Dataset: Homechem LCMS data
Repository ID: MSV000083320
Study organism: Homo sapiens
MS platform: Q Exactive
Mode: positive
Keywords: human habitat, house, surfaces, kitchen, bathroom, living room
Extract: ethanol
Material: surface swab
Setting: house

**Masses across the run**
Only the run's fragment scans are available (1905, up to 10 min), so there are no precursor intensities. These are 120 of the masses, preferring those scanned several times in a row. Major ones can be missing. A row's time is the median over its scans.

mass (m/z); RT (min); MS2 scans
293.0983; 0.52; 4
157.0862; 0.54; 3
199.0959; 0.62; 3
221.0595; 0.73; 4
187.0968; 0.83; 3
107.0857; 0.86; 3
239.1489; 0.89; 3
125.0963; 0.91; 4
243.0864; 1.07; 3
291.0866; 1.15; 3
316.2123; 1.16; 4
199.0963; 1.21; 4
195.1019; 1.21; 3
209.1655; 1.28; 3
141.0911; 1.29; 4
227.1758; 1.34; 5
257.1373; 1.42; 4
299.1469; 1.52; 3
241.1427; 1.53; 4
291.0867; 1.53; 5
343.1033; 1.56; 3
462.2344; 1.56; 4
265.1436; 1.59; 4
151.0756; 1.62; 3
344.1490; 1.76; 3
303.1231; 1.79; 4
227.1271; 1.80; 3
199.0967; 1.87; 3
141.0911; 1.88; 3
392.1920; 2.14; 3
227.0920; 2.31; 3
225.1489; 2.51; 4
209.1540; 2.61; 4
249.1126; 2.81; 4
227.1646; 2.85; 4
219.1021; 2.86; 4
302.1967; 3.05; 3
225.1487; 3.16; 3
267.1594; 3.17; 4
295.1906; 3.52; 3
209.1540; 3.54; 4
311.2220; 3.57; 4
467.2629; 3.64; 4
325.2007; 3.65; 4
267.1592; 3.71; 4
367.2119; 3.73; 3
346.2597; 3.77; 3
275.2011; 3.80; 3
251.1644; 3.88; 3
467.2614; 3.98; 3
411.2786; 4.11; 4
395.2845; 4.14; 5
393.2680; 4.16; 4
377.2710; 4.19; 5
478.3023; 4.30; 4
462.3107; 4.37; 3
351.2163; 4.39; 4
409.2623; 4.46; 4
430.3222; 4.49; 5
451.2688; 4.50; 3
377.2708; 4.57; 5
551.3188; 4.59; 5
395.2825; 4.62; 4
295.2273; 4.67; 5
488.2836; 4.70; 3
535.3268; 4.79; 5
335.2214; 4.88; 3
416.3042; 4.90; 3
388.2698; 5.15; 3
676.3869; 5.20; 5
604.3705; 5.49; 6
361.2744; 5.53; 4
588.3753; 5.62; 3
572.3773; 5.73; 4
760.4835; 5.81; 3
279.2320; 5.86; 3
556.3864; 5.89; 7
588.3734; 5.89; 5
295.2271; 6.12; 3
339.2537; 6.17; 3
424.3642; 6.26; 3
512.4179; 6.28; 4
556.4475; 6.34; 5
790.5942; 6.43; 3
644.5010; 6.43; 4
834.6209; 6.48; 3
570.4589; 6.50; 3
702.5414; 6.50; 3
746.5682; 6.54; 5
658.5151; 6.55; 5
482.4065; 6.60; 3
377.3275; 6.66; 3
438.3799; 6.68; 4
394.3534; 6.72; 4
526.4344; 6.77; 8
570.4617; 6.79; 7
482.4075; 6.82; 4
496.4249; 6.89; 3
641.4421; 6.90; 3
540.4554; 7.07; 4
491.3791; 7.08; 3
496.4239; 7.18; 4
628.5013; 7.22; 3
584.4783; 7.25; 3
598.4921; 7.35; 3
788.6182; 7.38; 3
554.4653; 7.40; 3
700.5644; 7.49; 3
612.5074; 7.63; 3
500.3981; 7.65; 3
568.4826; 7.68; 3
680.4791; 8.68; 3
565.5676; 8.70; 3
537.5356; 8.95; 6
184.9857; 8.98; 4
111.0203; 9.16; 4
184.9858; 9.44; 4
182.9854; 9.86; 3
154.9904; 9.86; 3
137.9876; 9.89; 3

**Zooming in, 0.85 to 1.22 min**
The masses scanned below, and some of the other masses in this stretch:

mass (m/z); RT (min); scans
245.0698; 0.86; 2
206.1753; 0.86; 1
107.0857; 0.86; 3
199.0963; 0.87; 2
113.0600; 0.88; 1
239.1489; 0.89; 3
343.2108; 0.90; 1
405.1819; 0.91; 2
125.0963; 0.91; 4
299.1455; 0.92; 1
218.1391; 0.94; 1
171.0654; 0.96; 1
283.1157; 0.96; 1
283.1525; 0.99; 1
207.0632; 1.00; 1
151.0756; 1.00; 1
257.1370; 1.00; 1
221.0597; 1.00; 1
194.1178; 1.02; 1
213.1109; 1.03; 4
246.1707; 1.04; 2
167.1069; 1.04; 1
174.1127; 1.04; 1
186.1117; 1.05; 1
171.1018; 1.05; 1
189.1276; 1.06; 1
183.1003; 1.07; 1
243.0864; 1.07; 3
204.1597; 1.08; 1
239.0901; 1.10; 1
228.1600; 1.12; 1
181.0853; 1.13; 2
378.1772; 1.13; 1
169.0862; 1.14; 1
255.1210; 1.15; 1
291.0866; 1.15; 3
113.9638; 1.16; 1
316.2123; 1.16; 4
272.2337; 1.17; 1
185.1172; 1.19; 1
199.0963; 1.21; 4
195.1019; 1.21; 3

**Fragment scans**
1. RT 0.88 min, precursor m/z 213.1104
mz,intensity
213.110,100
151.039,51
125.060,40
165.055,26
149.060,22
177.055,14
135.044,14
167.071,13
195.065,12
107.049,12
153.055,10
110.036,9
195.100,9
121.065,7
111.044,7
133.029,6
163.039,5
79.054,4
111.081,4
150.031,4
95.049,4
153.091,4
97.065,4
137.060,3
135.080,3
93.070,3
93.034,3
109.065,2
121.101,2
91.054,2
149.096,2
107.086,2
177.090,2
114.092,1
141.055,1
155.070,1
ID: Best ion formula, uncertain: C9H18NaO4+. This scan alone may not settle the call. Much of the strong signal is not assigned to this ion.

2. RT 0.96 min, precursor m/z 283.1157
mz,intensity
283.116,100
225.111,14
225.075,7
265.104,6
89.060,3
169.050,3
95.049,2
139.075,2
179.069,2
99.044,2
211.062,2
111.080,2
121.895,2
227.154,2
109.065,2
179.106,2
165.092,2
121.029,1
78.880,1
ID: C12H20NaO6+; most likely C12H20O6 as [M+Na]+. No structure assigned.
Chance of each structure for C12H20O6 [M+Na]+: CC1(C)OC2C(O)C3OC(C)(C)OC3C(O)C2O1 (4%); CC1(C)OCC(C2OC(O)C3OC(C)(C)OC32)O1 (4%); CC1(C)OCC(C2OC(O)C3(O)C(C)(C)C23O)O1 (3%); other (89%)
Peak assignments: 89.060 C4H9O2+; 95.049 C6H7O+; 99.044 C5H7O2+; 109.065 C7H9O+; 111.080 C7H11O+; 121.029 C7H5O2+; 139.075 C8H11O2+; 165.092 C10H13O2+; 169.050 C8H9O4+; 179.069 C8H12NaO3+; 225.075 C9H14NaO5+; 225.111 C10H18NaO4+; 265.104 C12H18NaO5+; 283.116 C12H20NaO6+ (precursor)

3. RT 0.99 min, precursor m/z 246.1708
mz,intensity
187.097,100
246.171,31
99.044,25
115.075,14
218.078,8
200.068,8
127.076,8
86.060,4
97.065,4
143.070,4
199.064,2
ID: C12H24NO4+; most likely C12H24NO4 as [M]+. No structure assigned. Class: Organonitrogen compounds.
Peak assignments: 99.044 C5H7O2+; 115.075 C6H11O2+; 127.076 C7H11O2+; 187.097 C9H15O4+; 246.171 C12H24NO4+ (precursor)

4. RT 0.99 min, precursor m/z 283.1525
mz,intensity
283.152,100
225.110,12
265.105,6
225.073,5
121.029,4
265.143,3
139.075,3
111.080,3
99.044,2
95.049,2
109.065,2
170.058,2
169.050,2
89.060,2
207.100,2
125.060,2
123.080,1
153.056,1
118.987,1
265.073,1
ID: Best ion formula, uncertain: C13H24NaO5+.
Peak assignments: 89.060 C4H9O2+; 95.049 C6H7O+; 99.044 C5H7O2+; 109.065 C7H9O+; 111.080 C7H11O+; 121.029 C7H5O2+; 125.060 C7H9O2+; 139.075 C8H11O2+; 207.100 C10H16NaO3+; 225.073 C9H14NaO5+; 225.110 C10H18NaO4+; 265.143 C13H22NaO4+; 283.152 C13H24NaO5+ (precursor)

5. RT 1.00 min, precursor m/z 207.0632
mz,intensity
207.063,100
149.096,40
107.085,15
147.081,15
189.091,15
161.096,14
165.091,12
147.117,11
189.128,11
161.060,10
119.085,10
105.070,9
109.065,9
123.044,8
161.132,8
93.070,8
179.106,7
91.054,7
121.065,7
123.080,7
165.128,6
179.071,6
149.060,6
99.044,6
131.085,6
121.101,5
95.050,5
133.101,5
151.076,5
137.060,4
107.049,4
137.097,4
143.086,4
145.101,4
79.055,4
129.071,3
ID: Best ion formula, uncertain: C9H12NaO4+. This ion alone may not settle the call.

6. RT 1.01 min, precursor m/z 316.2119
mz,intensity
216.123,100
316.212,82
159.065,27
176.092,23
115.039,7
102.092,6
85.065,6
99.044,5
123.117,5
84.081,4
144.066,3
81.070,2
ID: [M+H]+ of C16H29NO5; best candidate, uncertain: COC(=O)CCC(=O)OCCN1C(C)(C)CC(O)CC1(C)C.
Chance of each structure for C16H29NO5 [M+H]+: COC(=O)CCC(=O)OCCN1C(C)(C)CC(O)CC1(C)C (66%); C=C(CC(=O)OC)OOCCN1C(C)(C)CC(O)CC1(C)C (6%); COC(=O)CCC(=O)OCCN1C(C)(C)CCC(O)C1(C)C (3%); other (25%)
Peak assignments: 84.081 C5H10N+; 85.065 C5H9O+; 99.044 C5H7O2+; 102.092 C5H12NO+; 115.039 C5H7O3+; 123.117 C9H15+; 159.065 C7H11O4+; 176.092 C7H14NO4+; 216.123 C10H18NO4+; 316.212 C16H30NO5+ (precursor)

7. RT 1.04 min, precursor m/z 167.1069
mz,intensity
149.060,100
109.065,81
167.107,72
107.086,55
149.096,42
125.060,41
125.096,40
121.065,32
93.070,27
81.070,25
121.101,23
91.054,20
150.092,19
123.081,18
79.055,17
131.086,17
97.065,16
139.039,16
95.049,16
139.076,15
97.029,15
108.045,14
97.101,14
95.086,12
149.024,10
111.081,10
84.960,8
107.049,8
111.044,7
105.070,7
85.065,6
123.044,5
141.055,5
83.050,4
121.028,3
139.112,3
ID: Ion formula C10H15O2+; adduct and structure open.
Peak assignments: 79.055 C6H7+; 81.070 C6H9+; 83.050 C5H7O+; 85.065 C5H9O+; 91.054 C7H7+; 93.070 C7H9+; 95.049 C6H7O+; 95.086 C7H11+; 97.029 C5H5O2+; 97.065 C6H9O+; 97.101 C7H13+; 105.070 C8H9+; 107.049 C7H7O+; 107.086 C8H11+; 109.065 C7H9O+; 111.044 C6H7O2+; 111.081 C7H11O+; 121.065 C8H9O+; 123.044 C7H7O2+; 125.060 C7H9O2+; 131.086 C10H11+; 139.076 C8H11O2+; 149.096 C10H13O+; 167.107 C10H15O2+ (precursor)

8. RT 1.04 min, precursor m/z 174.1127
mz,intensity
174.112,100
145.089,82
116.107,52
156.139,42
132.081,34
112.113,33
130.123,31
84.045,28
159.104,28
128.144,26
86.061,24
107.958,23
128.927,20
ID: Best ion formula, uncertain: C8H16NO3+.

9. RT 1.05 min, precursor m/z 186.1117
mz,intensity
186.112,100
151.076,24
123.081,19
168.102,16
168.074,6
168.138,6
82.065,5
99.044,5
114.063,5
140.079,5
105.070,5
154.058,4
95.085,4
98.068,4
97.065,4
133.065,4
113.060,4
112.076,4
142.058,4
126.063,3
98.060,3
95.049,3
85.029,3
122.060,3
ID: Best ion formula, uncertain: C9H16NO3+. This scan alone may not settle the call.
Peak assignments: 82.065 C5H8N+; 85.029 C4H5O2+; 95.049 C6H7O+; 95.085 C7H11+; 97.065 C6H9O+; 98.060 C5H8NO+; 99.044 C5H7O2+; 105.070 C8H9+; 112.076 C6H10NO+; 113.060 C6H9O2+; 122.060 C7H8NO+; 133.065 C9H9O+; 151.076 C9H11O2+; 168.102 C9H14NO2+; 186.112 C9H16NO3+ (precursor)

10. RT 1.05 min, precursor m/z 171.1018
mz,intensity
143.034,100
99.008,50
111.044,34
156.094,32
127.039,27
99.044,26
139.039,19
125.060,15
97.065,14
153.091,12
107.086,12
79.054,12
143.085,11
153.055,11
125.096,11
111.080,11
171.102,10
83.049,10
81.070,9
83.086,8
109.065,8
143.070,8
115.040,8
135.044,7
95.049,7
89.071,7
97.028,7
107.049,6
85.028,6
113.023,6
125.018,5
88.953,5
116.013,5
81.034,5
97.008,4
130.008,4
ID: C9H15O3+; most likely C9H14O3 as [M+H]+. No structure assigned.
Chance of each structure for C9H14O3 [M+H]+: 4-hydroxybut-2-enyl 2-methylbut-2-enoate, CC=C(C)C(=O)OCC=CCO (16%); 4-hydroxybut-2-enyl 3-methylbut-2-enoate, CC(C)=CC(=O)OCC=CCO (7%); 2-(Diethoxymethyl)furan, CCOC(OCC)c1ccco1 (4%); other (73%)
Peak assignments: 79.054 C6H7+; 81.034 C5H5O+; 81.070 C6H9+; 83.049 C5H7O+; 83.086 C6H11+; 85.028 C4H5O2+; 95.049 C6H7O+; 97.028 C5H5O2+; 97.065 C6H9O+; 99.008 C4H3O3+; 99.044 C5H7O2+; 107.049 C7H7O+; 107.086 C8H11+; 109.065 C7H9O+; 111.044 C6H7O2+; 111.080 C7H11O+; 113.023 C5H5O3+; 115.040 C5H7O3+; 125.060 C7H9O2+; 127.039 C6H7O3+; 143.070 C7H11O3+; 153.091 C9H13O2+; 171.102 C9H15O3+ (precursor)

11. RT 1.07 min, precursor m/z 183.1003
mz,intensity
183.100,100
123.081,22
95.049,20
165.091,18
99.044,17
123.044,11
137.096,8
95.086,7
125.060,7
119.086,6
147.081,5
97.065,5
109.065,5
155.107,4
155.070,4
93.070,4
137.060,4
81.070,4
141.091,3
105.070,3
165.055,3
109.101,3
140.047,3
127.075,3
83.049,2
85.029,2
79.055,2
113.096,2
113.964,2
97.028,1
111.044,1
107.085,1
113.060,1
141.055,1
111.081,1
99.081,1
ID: Low-mass fragments fit 155.107 C9H15O2+, 155.070 C8H11O3+, 137.096 C9H13O+, 125.060 C7H9O2+, 123.044 C7H7O2+, 119.086 C9H11+, 113.096 C7H13O+, 113.060 C6H9O2+, 111.044 C6H7O2+, 109.101 C8H13+, 109.065 C7H9O+, 107.085 C8H11+, 105.070 C8H9+, 99.044 C5H7O2+, 97.065 C6H9O+, 97.028 C5H5O2+, 95.086 C7H11+, 95.049 C6H7O+, 93.070 C7H9+, 85.029 C4H5O2+, 83.049 C5H7O+, 81.070 C6H9+, 79.055 C6H7+. No formula scored well. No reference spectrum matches.

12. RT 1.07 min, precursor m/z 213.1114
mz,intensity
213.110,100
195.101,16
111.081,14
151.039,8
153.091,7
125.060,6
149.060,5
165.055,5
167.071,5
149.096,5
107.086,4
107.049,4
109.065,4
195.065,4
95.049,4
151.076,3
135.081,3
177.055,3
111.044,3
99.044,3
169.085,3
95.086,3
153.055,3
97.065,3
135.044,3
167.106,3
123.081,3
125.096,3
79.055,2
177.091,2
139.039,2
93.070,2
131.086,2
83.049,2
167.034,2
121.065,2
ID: Precursor loses H2O to 195.101, C2H6O to 167.071, C2H4O2 to 153.091, CH2O2 + H2O to 149.096. Low-mass fragments fit 153.055 C8H9O3+, 121.065 C8H9O+, 111.081 C7H11O+, 111.044 C6H7O2+, 109.065 C7H9O+, 107.086 C8H11+, 107.049 C7H7O+, 99.044 C5H7O2+, 95.086 C7H11+, 95.049 C6H7O+, 93.070 C7H9+, 83.049 C5H7O+, 79.055 C6H7+. No formula scored well. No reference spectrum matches.

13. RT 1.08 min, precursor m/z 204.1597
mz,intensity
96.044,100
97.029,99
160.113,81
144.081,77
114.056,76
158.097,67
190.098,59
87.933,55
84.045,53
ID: Ion formula C10H22NO3+; adduct and structure open.

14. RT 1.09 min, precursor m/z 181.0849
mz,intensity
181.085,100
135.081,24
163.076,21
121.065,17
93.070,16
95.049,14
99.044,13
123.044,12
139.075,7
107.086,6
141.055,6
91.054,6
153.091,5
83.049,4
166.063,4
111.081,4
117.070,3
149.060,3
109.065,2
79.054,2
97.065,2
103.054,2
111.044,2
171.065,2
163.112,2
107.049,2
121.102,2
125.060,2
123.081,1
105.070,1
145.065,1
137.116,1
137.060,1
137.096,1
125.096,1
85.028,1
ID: Precursor loses H2O to 163.076, CO to 153.091, C2H2O to 139.075, C2H4O2 to 121.065. Low-mass fragments fit 141.055 C7H9O3+, 125.060 C7H9O2+, 123.044 C7H7O2+, 121.065 C8H9O+, 117.070 C9H9+, 111.081 C7H11O+, 111.044 C6H7O2+, 109.065 C7H9O+, 107.086 C8H11+, 107.049 C7H7O+, 105.070 C8H9+, 103.054 C8H7+, 99.044 C5H7O2+, 97.065 C6H9O+, 95.049 C6H7O+, 93.070 C7H9+, 91.054 C7H7+, 83.049 C5H7O+, 79.054 C6H7+. No formula scored well. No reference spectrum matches.

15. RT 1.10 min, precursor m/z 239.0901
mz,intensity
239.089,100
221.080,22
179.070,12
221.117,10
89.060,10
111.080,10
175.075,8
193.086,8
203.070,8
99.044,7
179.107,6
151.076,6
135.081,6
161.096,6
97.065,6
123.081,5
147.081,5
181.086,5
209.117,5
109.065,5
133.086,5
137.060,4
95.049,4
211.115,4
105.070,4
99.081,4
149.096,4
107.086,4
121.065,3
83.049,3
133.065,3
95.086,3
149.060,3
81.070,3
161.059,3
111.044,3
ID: C10H16NaO5+; most likely C10H16O5 as [M+Na]+. No structure assigned. This scan alone may not settle the call.
Peak assignments: 81.070 C6H9+; 83.049 C5H7O+; 89.060 C4H9O2+; 95.049 C6H7O+; 95.086 C7H11+; 97.065 C6H9O+; 99.044 C5H7O2+; 99.081 C6H11O+; 105.070 C8H9+; 107.086 C8H11+; 109.065 C7H9O+; 111.044 C6H7O2+; 111.080 C7H11O+; 121.065 C8H9O+; 133.065 C9H9O+; 137.060 C8H9O2+; 147.081 C10H11O+; 149.060 C9H9O2+; 151.076 C9H11O2+; 161.059 C10H9O2+; 179.070 C10H11O3+; 181.086 C10H13O3+; 221.080 C10H14NaO4+; 239.089 C10H16NaO5+ (precursor)

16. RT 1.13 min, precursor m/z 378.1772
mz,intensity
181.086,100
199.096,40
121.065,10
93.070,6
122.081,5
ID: Best ion formula, uncertain: C16H28NO9+. This scan alone may not settle the call.
Peak assignments: 93.070 C7H9+; 121.065 C8H9O+; 122.081 C4H12NO3+; 181.086 C10H13O3+; 199.096 C10H15O4+

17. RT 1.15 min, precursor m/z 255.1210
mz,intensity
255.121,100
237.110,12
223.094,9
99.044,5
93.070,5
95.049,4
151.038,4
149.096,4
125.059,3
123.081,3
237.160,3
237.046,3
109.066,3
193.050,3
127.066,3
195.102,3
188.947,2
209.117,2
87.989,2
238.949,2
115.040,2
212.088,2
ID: Best ion formula, uncertain: C11H20NaO5+.
Peak assignments: 93.070 C7H9+; 95.049 C6H7O+; 99.044 C5H7O2+; 109.066 C7H9O+; 115.040 C5H7O3+; 125.059 C7H9O2+; 149.096 C10H13O+; 151.038 C6H8NaO3+; 195.102 C11H15O3+; 223.094 C10H16NaO4+; 237.110 C11H18NaO4+; 255.121 C11H20NaO5+ (precursor)

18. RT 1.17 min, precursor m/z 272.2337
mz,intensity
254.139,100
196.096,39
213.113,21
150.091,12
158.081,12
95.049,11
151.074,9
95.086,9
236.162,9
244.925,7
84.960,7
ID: Low-mass fragments fit 95.086 C7H11+. No formula scored well. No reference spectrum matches.

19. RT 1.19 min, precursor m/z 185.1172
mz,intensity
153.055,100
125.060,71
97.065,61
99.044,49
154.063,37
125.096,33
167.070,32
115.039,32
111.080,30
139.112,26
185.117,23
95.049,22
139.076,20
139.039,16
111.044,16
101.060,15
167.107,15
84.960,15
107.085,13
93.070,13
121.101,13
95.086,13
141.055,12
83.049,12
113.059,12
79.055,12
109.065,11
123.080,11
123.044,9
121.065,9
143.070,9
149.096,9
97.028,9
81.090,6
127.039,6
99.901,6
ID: C10H17O3+; most likely C10H16O3 as [M+H]+. No structure assigned.
Peak assignments: 79.055 C6H7+; 83.049 C5H7O+; 93.070 C7H9+; 95.049 C6H7O+; 95.086 C7H11+; 97.028 C5H5O2+; 97.065 C6H9O+; 99.044 C5H7O2+; 101.060 C5H9O2+; 107.085 C8H11+; 109.065 C7H9O+; 111.044 C6H7O2+; 111.080 C7H11O+; 113.059 C6H9O2+; 115.039 C5H7O3+; 121.065 C8H9O+; 123.044 C7H7O2+; 125.060 C7H9O2+; 127.039 C6H7O3+; 139.076 C8H11O2+; 139.112 C9H15O+; 141.055 C7H9O3+; 143.070 C7H11O3+; 149.096 C10H13O+; 167.107 C10H15O2+; 185.117 C10H17O3+ (precursor)

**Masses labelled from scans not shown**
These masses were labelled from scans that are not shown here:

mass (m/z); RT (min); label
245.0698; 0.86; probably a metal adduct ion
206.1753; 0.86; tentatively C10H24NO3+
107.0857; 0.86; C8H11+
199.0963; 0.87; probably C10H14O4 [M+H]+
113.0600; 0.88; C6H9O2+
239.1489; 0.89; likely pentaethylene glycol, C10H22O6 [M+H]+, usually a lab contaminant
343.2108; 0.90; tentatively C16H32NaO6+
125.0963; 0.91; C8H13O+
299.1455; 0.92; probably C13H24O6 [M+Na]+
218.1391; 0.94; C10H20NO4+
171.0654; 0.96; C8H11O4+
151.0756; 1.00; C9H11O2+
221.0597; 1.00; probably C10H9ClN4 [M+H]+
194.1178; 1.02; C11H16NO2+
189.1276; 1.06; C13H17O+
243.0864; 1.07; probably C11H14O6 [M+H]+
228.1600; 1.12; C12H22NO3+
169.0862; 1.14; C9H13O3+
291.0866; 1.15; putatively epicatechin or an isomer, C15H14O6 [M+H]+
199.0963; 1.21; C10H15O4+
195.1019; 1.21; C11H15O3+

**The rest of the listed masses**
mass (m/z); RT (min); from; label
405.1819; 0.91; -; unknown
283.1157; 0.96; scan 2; probably C12H20O6 [M+Na]+
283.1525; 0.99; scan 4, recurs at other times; tentatively C13H24NaO5+ (perhaps background, or a peak's tail)
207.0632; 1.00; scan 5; tentatively C9H12NaO4+
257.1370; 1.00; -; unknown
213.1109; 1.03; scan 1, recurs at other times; tentatively C9H18NaO4+ (the spectrum may be mixed) (perhaps background, or a peak's tail)
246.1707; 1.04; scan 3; probably C12H24NO4 [M]+
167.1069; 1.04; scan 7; C10H15O2+
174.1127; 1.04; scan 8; tentatively C8H16NO3+
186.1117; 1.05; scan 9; tentatively C9H16NO3+
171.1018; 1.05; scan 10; probably C9H14O3 [M+H]+
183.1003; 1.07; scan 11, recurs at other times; unknown (perhaps background, or a peak's tail)
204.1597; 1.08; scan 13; probably C10H22NO3+
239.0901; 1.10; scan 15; probably C10H16O5 [M+Na]+
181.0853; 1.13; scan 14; unknown
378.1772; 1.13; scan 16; tentatively C16H28NO9+
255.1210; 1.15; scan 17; tentatively C11H20NaO5+
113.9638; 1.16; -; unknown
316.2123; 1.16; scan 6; tentatively COC(=O)CCC(=O)OCCN1C(C)(C)CC(O)CC1(C)C, C16H29NO5 [M+H]+, usually a lab contaminant
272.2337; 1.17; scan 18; unknown
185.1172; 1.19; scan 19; probably C10H16O3 [M+H]+